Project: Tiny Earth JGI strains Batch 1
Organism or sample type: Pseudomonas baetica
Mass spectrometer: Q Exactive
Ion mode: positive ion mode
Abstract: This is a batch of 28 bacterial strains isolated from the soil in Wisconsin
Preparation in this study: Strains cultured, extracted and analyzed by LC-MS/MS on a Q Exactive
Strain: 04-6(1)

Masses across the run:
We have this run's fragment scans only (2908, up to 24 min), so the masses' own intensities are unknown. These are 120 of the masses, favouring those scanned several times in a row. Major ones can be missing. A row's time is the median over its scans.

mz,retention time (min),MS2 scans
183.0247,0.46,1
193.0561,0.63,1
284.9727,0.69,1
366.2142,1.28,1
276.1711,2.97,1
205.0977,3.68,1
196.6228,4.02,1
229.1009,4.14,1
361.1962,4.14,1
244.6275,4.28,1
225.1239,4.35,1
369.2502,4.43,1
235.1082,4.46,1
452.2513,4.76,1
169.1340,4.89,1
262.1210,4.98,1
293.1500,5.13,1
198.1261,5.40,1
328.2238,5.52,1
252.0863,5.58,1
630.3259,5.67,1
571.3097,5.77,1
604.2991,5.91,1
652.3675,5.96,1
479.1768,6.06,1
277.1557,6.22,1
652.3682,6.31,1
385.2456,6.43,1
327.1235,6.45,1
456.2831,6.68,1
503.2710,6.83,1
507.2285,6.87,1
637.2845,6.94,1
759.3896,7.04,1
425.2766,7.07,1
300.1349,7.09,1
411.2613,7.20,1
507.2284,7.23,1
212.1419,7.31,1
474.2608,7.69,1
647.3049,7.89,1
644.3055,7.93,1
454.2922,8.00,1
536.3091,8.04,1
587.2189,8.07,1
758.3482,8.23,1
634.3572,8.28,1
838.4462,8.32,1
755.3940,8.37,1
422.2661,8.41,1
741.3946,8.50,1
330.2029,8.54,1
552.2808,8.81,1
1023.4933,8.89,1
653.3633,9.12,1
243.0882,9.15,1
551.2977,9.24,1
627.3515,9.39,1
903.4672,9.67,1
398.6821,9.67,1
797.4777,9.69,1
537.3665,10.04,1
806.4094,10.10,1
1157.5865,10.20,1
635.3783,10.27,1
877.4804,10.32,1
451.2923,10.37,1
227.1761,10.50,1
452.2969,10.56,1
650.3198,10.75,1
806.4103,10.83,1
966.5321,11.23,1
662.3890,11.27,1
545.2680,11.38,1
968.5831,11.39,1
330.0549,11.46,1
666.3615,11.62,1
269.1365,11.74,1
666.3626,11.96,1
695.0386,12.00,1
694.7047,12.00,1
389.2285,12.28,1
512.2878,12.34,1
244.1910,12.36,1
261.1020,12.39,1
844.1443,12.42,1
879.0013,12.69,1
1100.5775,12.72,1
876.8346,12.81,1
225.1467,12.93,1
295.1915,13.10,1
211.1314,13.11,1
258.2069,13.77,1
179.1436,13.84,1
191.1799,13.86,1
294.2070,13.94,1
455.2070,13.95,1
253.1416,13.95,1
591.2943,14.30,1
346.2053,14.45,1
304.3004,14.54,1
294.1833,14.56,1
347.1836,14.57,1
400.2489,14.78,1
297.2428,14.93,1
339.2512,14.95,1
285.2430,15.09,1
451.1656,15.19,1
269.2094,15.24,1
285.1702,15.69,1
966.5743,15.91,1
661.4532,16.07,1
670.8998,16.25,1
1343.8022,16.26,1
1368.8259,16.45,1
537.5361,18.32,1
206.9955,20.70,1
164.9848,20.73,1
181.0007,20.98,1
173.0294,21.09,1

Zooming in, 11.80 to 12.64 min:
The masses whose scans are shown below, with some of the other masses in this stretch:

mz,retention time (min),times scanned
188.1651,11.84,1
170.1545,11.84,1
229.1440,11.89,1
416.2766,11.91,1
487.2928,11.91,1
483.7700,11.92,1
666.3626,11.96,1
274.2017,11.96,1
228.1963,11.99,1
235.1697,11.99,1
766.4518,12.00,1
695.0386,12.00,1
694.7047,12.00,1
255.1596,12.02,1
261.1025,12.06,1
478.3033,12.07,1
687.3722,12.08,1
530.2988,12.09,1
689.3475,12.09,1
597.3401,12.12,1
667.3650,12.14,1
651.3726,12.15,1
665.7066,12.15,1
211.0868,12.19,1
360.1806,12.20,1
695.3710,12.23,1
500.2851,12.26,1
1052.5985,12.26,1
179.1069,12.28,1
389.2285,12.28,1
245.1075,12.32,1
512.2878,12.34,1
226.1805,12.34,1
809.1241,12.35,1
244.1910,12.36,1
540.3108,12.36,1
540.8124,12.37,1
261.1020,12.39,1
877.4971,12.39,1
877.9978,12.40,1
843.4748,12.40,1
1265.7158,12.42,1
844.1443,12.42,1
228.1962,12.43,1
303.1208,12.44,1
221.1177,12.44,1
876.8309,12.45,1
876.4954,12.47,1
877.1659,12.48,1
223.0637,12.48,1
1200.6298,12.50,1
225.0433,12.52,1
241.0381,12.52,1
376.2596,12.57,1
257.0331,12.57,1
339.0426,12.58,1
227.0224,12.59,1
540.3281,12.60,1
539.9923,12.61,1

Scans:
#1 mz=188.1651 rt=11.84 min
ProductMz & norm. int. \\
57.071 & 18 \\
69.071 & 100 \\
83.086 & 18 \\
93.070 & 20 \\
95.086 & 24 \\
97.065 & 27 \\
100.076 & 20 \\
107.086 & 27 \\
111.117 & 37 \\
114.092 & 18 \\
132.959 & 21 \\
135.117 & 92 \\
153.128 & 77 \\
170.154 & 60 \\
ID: Likely formula C10H21NO2 ([M+H]+, ion C10H22NO2+).
Peak assignments:
  170.154 C10H20NO+ (loss of H2O)
  153.128 C10H17O+ (loss of H2O + NH3)
  135.117 C10H15+ (loss of 2 H2O + NH3)
  114.092 C6H12NO+ (loss of C4H10O)
  111.117 C8H15+ (loss of C2H7NO2)
  107.086 C8H11+
  100.076 C5H10NO+ (loss of C5H12O)
  97.065 C6H9O+
  95.086 C7H11+
  93.070 C7H9+
  83.086 C6H11+
  69.071 C5H9+
  57.071 C4H9+

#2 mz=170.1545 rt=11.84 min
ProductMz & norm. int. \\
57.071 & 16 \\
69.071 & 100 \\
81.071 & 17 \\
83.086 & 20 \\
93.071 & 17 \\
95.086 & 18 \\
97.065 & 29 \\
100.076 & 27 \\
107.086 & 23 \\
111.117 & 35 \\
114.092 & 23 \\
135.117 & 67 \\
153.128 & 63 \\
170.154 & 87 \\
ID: Elutes with scan 1, and the two masses fit one molecule, C10H21NO2, as [M+H]+ there and [M+H-H2O]+ here. That would make the ion C10H20NO+.
Peak assignments:
  170.154 precursor
  153.128 C10H17O+ (loss of NH3)
  135.117 C10H15+ (loss of H2O + NH3)
  114.092 C6H12NO+ (loss of C4H8)
  111.117 C8H15+ (loss of C2H5NO)
  107.086 C8H11+
  100.076 C5H10NO+ (loss of C5H10)
  97.065 C6H9O+ (loss of C4H11N)
  95.086 C7H11+ (loss of C3H9NO)
  93.071 C7H9+
  83.086 C6H11+ (loss of C4H9NO)
  81.071 C6H9+ (loss of C4H11NO)
  69.071 C5H9+
  57.071 C4H9+

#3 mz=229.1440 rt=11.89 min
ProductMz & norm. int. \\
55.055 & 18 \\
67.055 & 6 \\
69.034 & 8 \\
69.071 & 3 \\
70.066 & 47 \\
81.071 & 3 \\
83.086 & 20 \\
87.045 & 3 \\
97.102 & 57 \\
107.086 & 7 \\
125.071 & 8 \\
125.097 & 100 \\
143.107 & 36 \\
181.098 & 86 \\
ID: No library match. Formula: undetermined. Precursor loses C5H8O4 to 97.102, C6H10O4 to 83.086. Small ions: 143.107 C8H15O2+, 125.097 C8H13O+, 107.086 C8H11+, 97.102 C7H13+.

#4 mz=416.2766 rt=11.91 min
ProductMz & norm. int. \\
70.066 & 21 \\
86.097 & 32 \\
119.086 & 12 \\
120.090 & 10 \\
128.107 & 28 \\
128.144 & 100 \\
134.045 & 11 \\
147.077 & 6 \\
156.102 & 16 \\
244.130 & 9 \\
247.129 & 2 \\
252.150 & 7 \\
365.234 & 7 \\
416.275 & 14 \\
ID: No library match. Ranked ion formulas (unconfirmed): C20H38N3O6+, score 0.48. Small ions: 156.102 C8H14NO2+, 147.077 C5H11N2O3+, 128.144 C8H18N+, 128.107 C7H14NO+, 119.086 C9H11+, 86.097 C5H12N+.

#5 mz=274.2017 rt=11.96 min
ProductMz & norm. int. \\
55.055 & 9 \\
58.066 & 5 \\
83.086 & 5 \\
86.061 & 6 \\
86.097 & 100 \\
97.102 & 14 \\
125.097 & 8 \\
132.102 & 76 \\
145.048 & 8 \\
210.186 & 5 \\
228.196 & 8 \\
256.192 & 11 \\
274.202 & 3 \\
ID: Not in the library, but it fragments like 3-hydroxylauroyl leucine (CCCCCCCCCC(O)CC(=O)NC(CC(C)C)C(=O)O) offset by -56.0626 = -C4H8. Formula C14H27NO4, [M+H]+. Reads as C4H8 fewer (shorter chain).
Peak assignments:
  274.202 precursor
  256.192 C14H26NO3+ (loss of H2O)
  228.196 C13H26NO2+ (loss of CH2O2)
  210.186 C13H24NO+ (loss of CH2O2 + H2O)
  132.102 C6H14NO2+
  125.097 C8H13O+
  97.102 C7H13+
  86.097 C5H12N+
  83.086 C6H11+
  55.055 C4H7+

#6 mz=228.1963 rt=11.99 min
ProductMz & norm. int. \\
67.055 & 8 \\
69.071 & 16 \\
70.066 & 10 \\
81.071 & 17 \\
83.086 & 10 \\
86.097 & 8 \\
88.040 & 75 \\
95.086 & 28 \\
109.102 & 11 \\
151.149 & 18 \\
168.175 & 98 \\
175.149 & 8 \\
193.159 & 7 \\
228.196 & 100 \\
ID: Likely formula C13H25NO2 ([M+H]+, ion C13H26NO2+).
Peak assignments:
  228.196 precursor
  193.159 C13H21O+ (loss of H2O + NH3)
  175.149 C13H19+ (loss of 2 H2O + NH3)
  168.175 C11H22N+ (loss of C2H4O2)
  151.149 C11H19+ (loss of C2H7NO2)
  109.102 C8H13+
  95.086 C7H11+
  88.040 C3H6NO2+
  86.097 C5H12N+
  83.086 C6H11+
  81.071 C6H9+
  70.066 C4H8N+
  69.071 C5H9+
  67.055 C5H7+

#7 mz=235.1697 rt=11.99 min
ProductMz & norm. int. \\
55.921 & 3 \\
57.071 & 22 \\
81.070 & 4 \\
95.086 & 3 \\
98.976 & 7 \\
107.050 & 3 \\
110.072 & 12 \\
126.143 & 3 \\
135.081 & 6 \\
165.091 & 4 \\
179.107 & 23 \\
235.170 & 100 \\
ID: Likely 3,5-Ditert-butyl-4-hydroxybenzaldehyde, CC(C)(C)c1cc(C=O)cc(C(C)(C)C)c1O (C15H22O2, [M+H]+).
Peak assignments:
  235.170 precursor
  179.107 C11H15O2+ from *c1cc(C=O)cc(C(C)(C)C)c1O
  165.091 C10H13O2+ (loss of C5H10)
  135.081 C9H11O+
  107.050 C7H7O+
  95.086 C7H11+
  81.070 C6H9+
  57.071 C4H9+ from *C(C)(C)C
Chance of each structure for C15H22O2 [M+H]+:
  3,5-Ditert-butyl-4-hydroxybenzaldehyde, CC(C)(C)c1cc(C=O)cc(C(C)(C)C)c1O, p=80%
  3,5-Di-tert-butylsalicylaldehyde, CC(C)(C)c1cc(C=O)c(O)c(C(C)(C)C)c1, p=6%
  something else, p=14%

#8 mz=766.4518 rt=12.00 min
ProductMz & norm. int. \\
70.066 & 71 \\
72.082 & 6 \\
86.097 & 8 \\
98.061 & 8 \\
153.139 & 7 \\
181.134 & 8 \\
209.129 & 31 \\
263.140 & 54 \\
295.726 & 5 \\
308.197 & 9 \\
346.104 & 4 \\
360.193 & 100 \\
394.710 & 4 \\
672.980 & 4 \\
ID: Likely formula C40H59N7O8 ([M+H]+, ion C40H60N7O8+).
Peak assignments:
  360.193 C19H26N3O4+
  346.104 C16H16N3O6+
  308.197 C16H26N3O3+
  263.140 C14H19N2O3+
  209.129 C11H17N2O2+
  181.134 C10H17N2O+
  153.139 C9H17N2+
  98.061 C5H8NO+
  86.097 C5H12N+
  72.082 C4H10N+
  70.066 C4H8N+

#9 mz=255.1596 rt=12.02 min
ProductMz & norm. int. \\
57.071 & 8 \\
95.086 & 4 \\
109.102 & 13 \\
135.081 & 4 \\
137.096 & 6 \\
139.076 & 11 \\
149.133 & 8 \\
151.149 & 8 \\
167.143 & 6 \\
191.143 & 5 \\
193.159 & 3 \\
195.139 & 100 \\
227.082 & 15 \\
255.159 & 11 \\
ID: The ion is C14H23O4+.
Peak assignments:
  255.159 precursor
  195.139 C12H19O2+ (loss of C2H4O2)
  191.143 C13H19O+ (loss of CH2O2 + H2O)
  167.143 C11H19O+ (loss of C3H4O3)
  151.149 C11H19+
  149.133 C11H17+
  139.076 C8H11O2+
  137.096 C9H13O+
  109.102 C8H13+
  57.071 C4H9+

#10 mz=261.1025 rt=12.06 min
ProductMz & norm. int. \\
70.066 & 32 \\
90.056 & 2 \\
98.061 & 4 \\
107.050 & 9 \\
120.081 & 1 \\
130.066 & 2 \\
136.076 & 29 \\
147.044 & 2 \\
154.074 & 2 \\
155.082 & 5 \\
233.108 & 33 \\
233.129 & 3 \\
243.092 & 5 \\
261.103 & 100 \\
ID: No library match. Formula: undetermined. Precursor loses H2O to 243.092, CO to 233.108. Small ions: 155.082 C7H11N2O2+, 136.076 C8H10NO+, 98.061 C5H8NO+, 90.056 C3H8NO2+.

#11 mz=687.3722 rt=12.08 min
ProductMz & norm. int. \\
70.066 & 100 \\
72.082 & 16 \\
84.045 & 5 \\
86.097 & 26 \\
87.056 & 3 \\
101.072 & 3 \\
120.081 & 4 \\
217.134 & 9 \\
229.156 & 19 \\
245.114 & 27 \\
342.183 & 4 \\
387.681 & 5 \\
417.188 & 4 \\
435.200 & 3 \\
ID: Likely formula C34H50N6O9 ([M+H]+, ion C34H51N6O9+).
Peak assignments:
  245.114 C10H17N2O5+
  229.156 C11H21N2O3+
  217.134 C13H17N2O+
  86.097 C5H12N+
  84.045 C4H6NO+
  72.082 C4H10N+
  70.066 C4H8N+

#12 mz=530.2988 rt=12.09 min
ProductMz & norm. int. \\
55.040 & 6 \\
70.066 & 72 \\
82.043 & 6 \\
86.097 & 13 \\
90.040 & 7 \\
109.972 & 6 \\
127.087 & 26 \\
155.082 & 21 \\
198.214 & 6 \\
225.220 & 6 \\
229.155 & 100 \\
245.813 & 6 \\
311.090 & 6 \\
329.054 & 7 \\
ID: Tentatively CCC(C)C(NC(=O)C1CCCN1C(=O)C(Cc1ccccc1)NC(=O)C1CCCN1C(=O)CN)C(=O)O or a related isomer (C27H39N5O6, [M+H]+).
Peak assignments:
  229.155 C11H21N2O3+
  155.082 C7H11N2O2+
  127.087 C6H11N2O+
  86.097 C5H12N+
  70.066 C4H8N+

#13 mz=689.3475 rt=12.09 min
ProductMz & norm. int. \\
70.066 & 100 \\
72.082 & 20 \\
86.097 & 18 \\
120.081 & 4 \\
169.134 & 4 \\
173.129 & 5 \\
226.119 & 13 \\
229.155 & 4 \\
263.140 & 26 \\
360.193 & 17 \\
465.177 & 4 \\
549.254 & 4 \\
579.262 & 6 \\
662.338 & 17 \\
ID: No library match. Formula: undetermined. Precursor loses HCN to 662.338. Small ions: 173.129 C8H17N2O2+, 86.097 C5H12N+.

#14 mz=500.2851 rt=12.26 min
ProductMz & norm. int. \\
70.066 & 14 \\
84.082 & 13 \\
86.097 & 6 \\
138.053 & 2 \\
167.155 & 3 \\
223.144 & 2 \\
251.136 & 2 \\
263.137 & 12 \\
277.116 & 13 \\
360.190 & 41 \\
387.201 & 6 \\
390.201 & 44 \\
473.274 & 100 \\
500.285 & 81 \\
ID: Level 4: C24H37F3N5O3+.
Peak assignments:
  500.285 precursor
  473.274 C23H36F3N4O3+ (loss of HCN)
  360.190 C17H25F3N3O2+
  263.137 C12H18F3N2O+
  86.097 C5H12N+
  84.082 C5H10N+
  70.066 C4H8N+

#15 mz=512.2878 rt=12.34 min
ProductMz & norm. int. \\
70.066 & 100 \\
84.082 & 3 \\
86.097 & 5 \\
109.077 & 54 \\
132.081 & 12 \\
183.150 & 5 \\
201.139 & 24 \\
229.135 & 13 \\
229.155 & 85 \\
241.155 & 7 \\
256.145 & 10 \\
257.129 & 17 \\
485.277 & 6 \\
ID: Likely formula C27H37N5O5 ([M+H]+, ion C27H38N5O5+).
Peak assignments:
  485.277 C26H37N4O5+ (loss of HCN)
  257.129 C15H17N2O2+
  256.145 C15H18N3O+
  241.155 C12H21N2O3+
  229.155 C11H21N2O3+
  229.135 C14H17N2O+
  201.139 C13H17N2+
  183.150 C10H19N2O+
  132.081 C9H10N+
  109.077 C6H9N2+
  86.097 C5H12N+
  70.066 C4H8N+

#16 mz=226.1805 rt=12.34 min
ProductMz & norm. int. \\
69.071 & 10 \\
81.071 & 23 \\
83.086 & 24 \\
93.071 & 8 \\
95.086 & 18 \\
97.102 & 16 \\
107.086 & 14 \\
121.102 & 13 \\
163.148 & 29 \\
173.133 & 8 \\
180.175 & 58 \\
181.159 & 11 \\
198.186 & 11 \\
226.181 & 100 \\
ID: The ion is C13H24NO2+.
Peak assignments:
  226.181 precursor
  198.186 C12H24NO+ (loss of CO)
  181.159 C12H21O+ (loss of CH3NO)
  180.175 C12H22N+ (loss of CH2O2)
  173.133 C13H17+ (loss of 2 H2O + NH3)
  163.148 C12H19+ (loss of CH5NO2)
  121.102 C9H13+
  107.086 C8H11+
  97.102 C7H13+
  95.086 C7H11+
  93.071 C7H9+
  83.086 C6H11+
  81.071 C6H9+
  69.071 C5H9+

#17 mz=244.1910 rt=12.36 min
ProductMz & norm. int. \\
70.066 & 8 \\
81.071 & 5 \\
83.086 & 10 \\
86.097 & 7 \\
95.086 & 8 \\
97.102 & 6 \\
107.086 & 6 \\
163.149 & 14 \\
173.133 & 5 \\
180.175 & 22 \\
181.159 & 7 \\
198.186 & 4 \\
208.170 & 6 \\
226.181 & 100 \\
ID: Likely formula C13H25NO3 ([M+H]+, ion C13H26NO3+). Class: Fatty Acyls.
Peak assignments:
  226.181 C13H24NO2+ (loss of H2O)
  208.170 C13H22NO+ (loss of 2 H2O)
  198.186 C12H24NO+ (loss of CH2O2)
  181.159 C12H21O+ (loss of CH5NO2)
  180.175 C12H22N+ (loss of CH2O2 + H2O)
  173.133 C13H17+
  163.149 C12H19+
  107.086 C8H11+
  97.102 C7H13+
  95.086 C7H11+
  86.097 C5H12N+
  83.086 C6H11+
  81.071 C6H9+
  70.066 C4H8N+
Chance of each structure for C13H25NO3 [M+H]+:
  13-amino-13-oxotridecanoic acid, NC(=O)CCCCCCCCCCCC(=O)O (in silico), p=21%
  something else, p=79%

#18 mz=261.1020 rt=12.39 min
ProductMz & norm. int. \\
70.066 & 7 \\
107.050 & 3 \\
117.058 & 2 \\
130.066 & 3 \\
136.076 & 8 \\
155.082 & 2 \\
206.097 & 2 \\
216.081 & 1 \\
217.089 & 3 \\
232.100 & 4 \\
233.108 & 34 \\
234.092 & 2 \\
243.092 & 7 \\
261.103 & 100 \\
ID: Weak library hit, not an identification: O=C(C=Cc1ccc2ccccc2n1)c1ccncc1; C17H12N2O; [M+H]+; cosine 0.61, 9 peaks. Ranked ion formulas (unconfirmed): C9H17N4O3S+, score 0.68; C17H13N2O+, score 0.28. If right, neutral C9H16N4O3S, [M+H]+. Under C9H17N4O3S+: fragments: 243.092 C9H15N4O2S+, 234.092 C8H16N3O3S+, 233.108 C8H17N4O2S+, 206.097 C7H16N3O2S+, 155.082 C7H11N2O2+, 136.076 C8H10NO+, 107.050 C7H7O+, 70.066 C4H8N+. Precursor loses H2O to 243.092, CO to 233.108.

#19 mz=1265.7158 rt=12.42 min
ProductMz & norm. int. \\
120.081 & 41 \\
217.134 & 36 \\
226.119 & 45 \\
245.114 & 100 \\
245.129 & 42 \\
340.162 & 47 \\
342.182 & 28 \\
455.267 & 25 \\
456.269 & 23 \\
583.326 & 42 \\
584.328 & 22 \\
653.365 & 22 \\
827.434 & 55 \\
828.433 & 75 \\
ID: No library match. Formula: undetermined. Small ions: 120.081 C8H10N+.

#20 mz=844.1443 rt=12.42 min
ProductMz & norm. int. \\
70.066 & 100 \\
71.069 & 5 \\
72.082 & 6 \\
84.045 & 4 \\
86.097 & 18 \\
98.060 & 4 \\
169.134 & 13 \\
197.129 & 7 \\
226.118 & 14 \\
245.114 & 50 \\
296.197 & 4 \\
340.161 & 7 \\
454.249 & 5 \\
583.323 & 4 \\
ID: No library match. Formula: undetermined. Small ions: 169.134 C9H17N2O+, 86.097 C5H12N+.

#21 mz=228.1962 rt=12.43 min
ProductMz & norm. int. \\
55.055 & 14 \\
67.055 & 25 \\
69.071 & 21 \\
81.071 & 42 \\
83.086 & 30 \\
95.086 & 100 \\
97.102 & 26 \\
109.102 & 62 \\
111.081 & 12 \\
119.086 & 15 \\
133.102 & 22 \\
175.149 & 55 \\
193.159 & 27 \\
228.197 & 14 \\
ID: The ion is C13H26NO2+. Class: Fatty Acyls.
Peak assignments:
  228.197 precursor
  193.159 C13H21O+ (loss of H2O + NH3)
  175.149 C13H19+ (loss of 2 H2O + NH3)
  133.102 C10H13+
  119.086 C9H11+
  111.081 C7H11O+
  109.102 C8H13+
  97.102 C7H13+
  95.086 C7H11+
  83.086 C6H11+
  81.071 C6H9+
  69.071 C5H9+
  67.055 C5H7+
  55.055 C4H7+

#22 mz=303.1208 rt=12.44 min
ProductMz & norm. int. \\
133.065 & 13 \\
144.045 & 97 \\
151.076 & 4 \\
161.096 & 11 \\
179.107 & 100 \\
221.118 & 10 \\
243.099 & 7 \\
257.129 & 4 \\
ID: Likely formula C15H20O5 ([M+Na]+, ion C15H20NaO5+).
Peak assignments:
  243.099 C13H16NaO3+ (loss of C2H4O2)
  221.118 C13H17O3+ (loss of C2H3NaO2)
  179.107 C11H15O2+
  161.096 C11H13O+
  133.065 C9H9O+
Chance of each structure for C15H20O5 [M+Na]+:
  CCOc1ccc(C(OC(C)=O)C(C)OC(C)=O)cc1 (in silico), p=11%
  (5-acetyloxy-2-methoxy-3,4,6-trimethylphenyl)methyl acetate, COc1c(C)c(C)c(OC(C)=O)c(C)c1COC(C)=O, p=8%
  2-(2-acetyloxy-4-ethyl-5-methoxyphenyl)ethyl acetate, CCc1cc(OC(C)=O)c(CCOC(C)=O)cc1OC, p=4%
  (4-acetyl-2,6-diethoxyphenyl)methyl acetate, CCOc1cc(C(C)=O)cc(OCC)c1COC(C)=O, p=3%
  something else, p=74%

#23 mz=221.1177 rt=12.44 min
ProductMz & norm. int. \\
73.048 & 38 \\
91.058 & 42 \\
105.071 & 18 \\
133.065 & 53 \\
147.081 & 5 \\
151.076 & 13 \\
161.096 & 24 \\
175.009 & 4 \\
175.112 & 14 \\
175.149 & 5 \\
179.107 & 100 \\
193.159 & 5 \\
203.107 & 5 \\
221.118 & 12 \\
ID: Likely formula C13H16O3 ([M+H]+, ion C13H17O3+).
Peak assignments:
  221.118 precursor
  203.107 C13H15O2+ (loss of H2O)
  179.107 C11H15O2+ (loss of C2H2O)
  175.112 C12H15O+ (loss of CH2O2)
  161.096 C11H13O+ (loss of C2H4O2)
  151.076 C9H11O2+ (loss of C4H6O)
  147.081 C10H11O+ (loss of C3H6O2)
  133.065 C9H9O+ (loss of C4H8O2)
  105.071 C8H9+

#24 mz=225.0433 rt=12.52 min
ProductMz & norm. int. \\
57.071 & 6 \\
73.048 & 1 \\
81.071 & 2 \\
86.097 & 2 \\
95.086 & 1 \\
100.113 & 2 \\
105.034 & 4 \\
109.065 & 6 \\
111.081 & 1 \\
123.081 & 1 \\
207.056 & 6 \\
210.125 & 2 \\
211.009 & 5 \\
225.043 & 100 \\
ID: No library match. Formula: undetermined. Small ions: 109.065 C7H9O+, 81.071 C6H9+.

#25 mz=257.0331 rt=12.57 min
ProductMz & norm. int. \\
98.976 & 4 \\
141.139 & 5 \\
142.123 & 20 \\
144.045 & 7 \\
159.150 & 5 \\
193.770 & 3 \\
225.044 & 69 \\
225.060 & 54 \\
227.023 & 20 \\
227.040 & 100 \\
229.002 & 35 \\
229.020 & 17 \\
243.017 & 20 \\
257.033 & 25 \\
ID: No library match. Formula: undetermined. Precursor loses C2H4 to 229.002, CH2O to 227.023.

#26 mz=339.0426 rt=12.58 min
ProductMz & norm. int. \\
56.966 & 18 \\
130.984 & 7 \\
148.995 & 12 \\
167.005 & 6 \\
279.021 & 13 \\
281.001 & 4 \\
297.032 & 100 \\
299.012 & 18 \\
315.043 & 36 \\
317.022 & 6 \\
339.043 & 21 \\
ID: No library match. Ranked ion formulas (unconfirmed): C18H12O5P+, score 0.19; C19H12ClO4+, score 0.09. Precursor loses C2H2O to 297.032, C2H4O2 to 279.021.

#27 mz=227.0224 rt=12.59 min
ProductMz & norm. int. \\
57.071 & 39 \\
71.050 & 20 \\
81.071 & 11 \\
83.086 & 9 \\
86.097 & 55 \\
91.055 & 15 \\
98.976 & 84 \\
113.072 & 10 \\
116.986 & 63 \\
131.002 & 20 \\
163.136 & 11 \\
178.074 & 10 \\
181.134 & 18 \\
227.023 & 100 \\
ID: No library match. Formula: undetermined. Small ions: 91.055 C7H7+, 71.050 C4H7O+.

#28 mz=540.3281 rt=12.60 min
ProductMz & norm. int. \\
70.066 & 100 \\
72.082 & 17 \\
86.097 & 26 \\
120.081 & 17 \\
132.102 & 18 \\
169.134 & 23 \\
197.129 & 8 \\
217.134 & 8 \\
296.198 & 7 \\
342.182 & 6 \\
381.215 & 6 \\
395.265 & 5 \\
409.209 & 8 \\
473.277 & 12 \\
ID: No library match. Formula: undetermined. Small ions: 169.134 C9H17N2O+, 132.102 C6H14NO2+, 120.081 C8H10N+, 86.097 C5H12N+.

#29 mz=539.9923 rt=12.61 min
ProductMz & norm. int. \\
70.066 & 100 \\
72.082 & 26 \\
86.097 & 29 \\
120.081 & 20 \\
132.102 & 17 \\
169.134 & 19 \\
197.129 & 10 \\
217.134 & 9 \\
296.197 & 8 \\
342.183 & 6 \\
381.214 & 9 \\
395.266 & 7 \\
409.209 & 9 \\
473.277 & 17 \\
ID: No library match. Formula: undetermined. Small ions: 169.134 C9H17N2O+, 132.102 C6H14NO2+, 120.081 C8H10N+, 86.097 C5H12N+.

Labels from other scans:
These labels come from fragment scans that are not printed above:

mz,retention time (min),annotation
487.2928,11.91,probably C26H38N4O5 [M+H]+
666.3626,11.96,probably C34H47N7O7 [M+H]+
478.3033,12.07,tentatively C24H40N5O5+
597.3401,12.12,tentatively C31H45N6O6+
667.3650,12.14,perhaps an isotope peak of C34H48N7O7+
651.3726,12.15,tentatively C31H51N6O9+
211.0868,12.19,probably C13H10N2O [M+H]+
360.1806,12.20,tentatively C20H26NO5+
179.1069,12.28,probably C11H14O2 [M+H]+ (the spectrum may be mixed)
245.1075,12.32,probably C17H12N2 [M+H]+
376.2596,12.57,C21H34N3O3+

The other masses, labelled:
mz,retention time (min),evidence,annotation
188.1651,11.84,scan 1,probably C10H21NO2 [M+H]+
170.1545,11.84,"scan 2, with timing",probably [M+H-H2O]+ of the molecule that gives 188.1651 (C10H21NO2)
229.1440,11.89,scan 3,unassigned
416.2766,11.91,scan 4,unassigned
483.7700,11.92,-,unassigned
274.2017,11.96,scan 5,probably C14H27NO4 [M+H]+
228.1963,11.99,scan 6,probably C13H25NO2 [M+H]+
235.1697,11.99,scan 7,"likely 3,5-Ditert-butyl-4-hydroxybenzaldehyde, C15H22O2 [M+H]+, usually a lab contaminant"
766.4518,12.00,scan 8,probably C40H59N7O8 [M+H]+
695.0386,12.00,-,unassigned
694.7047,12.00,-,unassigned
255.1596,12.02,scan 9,C14H23O4+
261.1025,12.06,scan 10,unassigned
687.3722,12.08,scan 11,probably C34H50N6O9 [M+H]+
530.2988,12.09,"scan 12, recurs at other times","tentatively CCC(C)C(NC(=O)C1CCCN1C(=O)C(Cc1ccccc1)NC(=O)C1CCCN1C(=O)CN)C(=O)O or an isomer, C27H39N5O6 [M+H]+ (perhaps background, or a peak's tail)"
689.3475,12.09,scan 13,unassigned
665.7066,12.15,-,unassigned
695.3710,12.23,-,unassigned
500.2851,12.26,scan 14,C24H37F3N5O3+
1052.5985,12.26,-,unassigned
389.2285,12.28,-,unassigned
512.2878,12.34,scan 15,probably C27H37N5O5 [M+H]+
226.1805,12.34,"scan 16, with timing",probably [M+H-H2O]+ of the molecule that gives 244.1910 (C13H25NO3)
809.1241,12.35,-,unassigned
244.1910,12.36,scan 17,probably C13H25NO3 [M+H]+
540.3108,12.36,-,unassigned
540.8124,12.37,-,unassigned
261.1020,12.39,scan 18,unassigned
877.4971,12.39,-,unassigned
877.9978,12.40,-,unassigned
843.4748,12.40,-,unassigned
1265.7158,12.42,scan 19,unassigned
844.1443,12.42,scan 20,unassigned
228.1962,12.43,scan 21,C13H26NO2+
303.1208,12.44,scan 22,probably C15H20O5 [M+Na]+
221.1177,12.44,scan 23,probably C13H16O3 [M+H]+
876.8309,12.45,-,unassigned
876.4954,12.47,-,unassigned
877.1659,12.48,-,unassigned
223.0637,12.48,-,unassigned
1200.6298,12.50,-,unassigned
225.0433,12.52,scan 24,unassigned
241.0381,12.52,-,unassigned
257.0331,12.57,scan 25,unassigned
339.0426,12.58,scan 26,unassigned
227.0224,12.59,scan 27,unassigned
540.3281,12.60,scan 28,unassigned
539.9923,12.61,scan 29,unassigned

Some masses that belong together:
- At 11.84 min, 2 masses probably come from one molecule, C10H21NO2: 188.1651 [M+H]+ and 170.1545 [M+H-H2O]+.
- At 12.36 min, 2 masses probably come from one molecule, C13H25NO3: 244.1910 [M+H]+ and 226.1805 [M+H-H2O]+.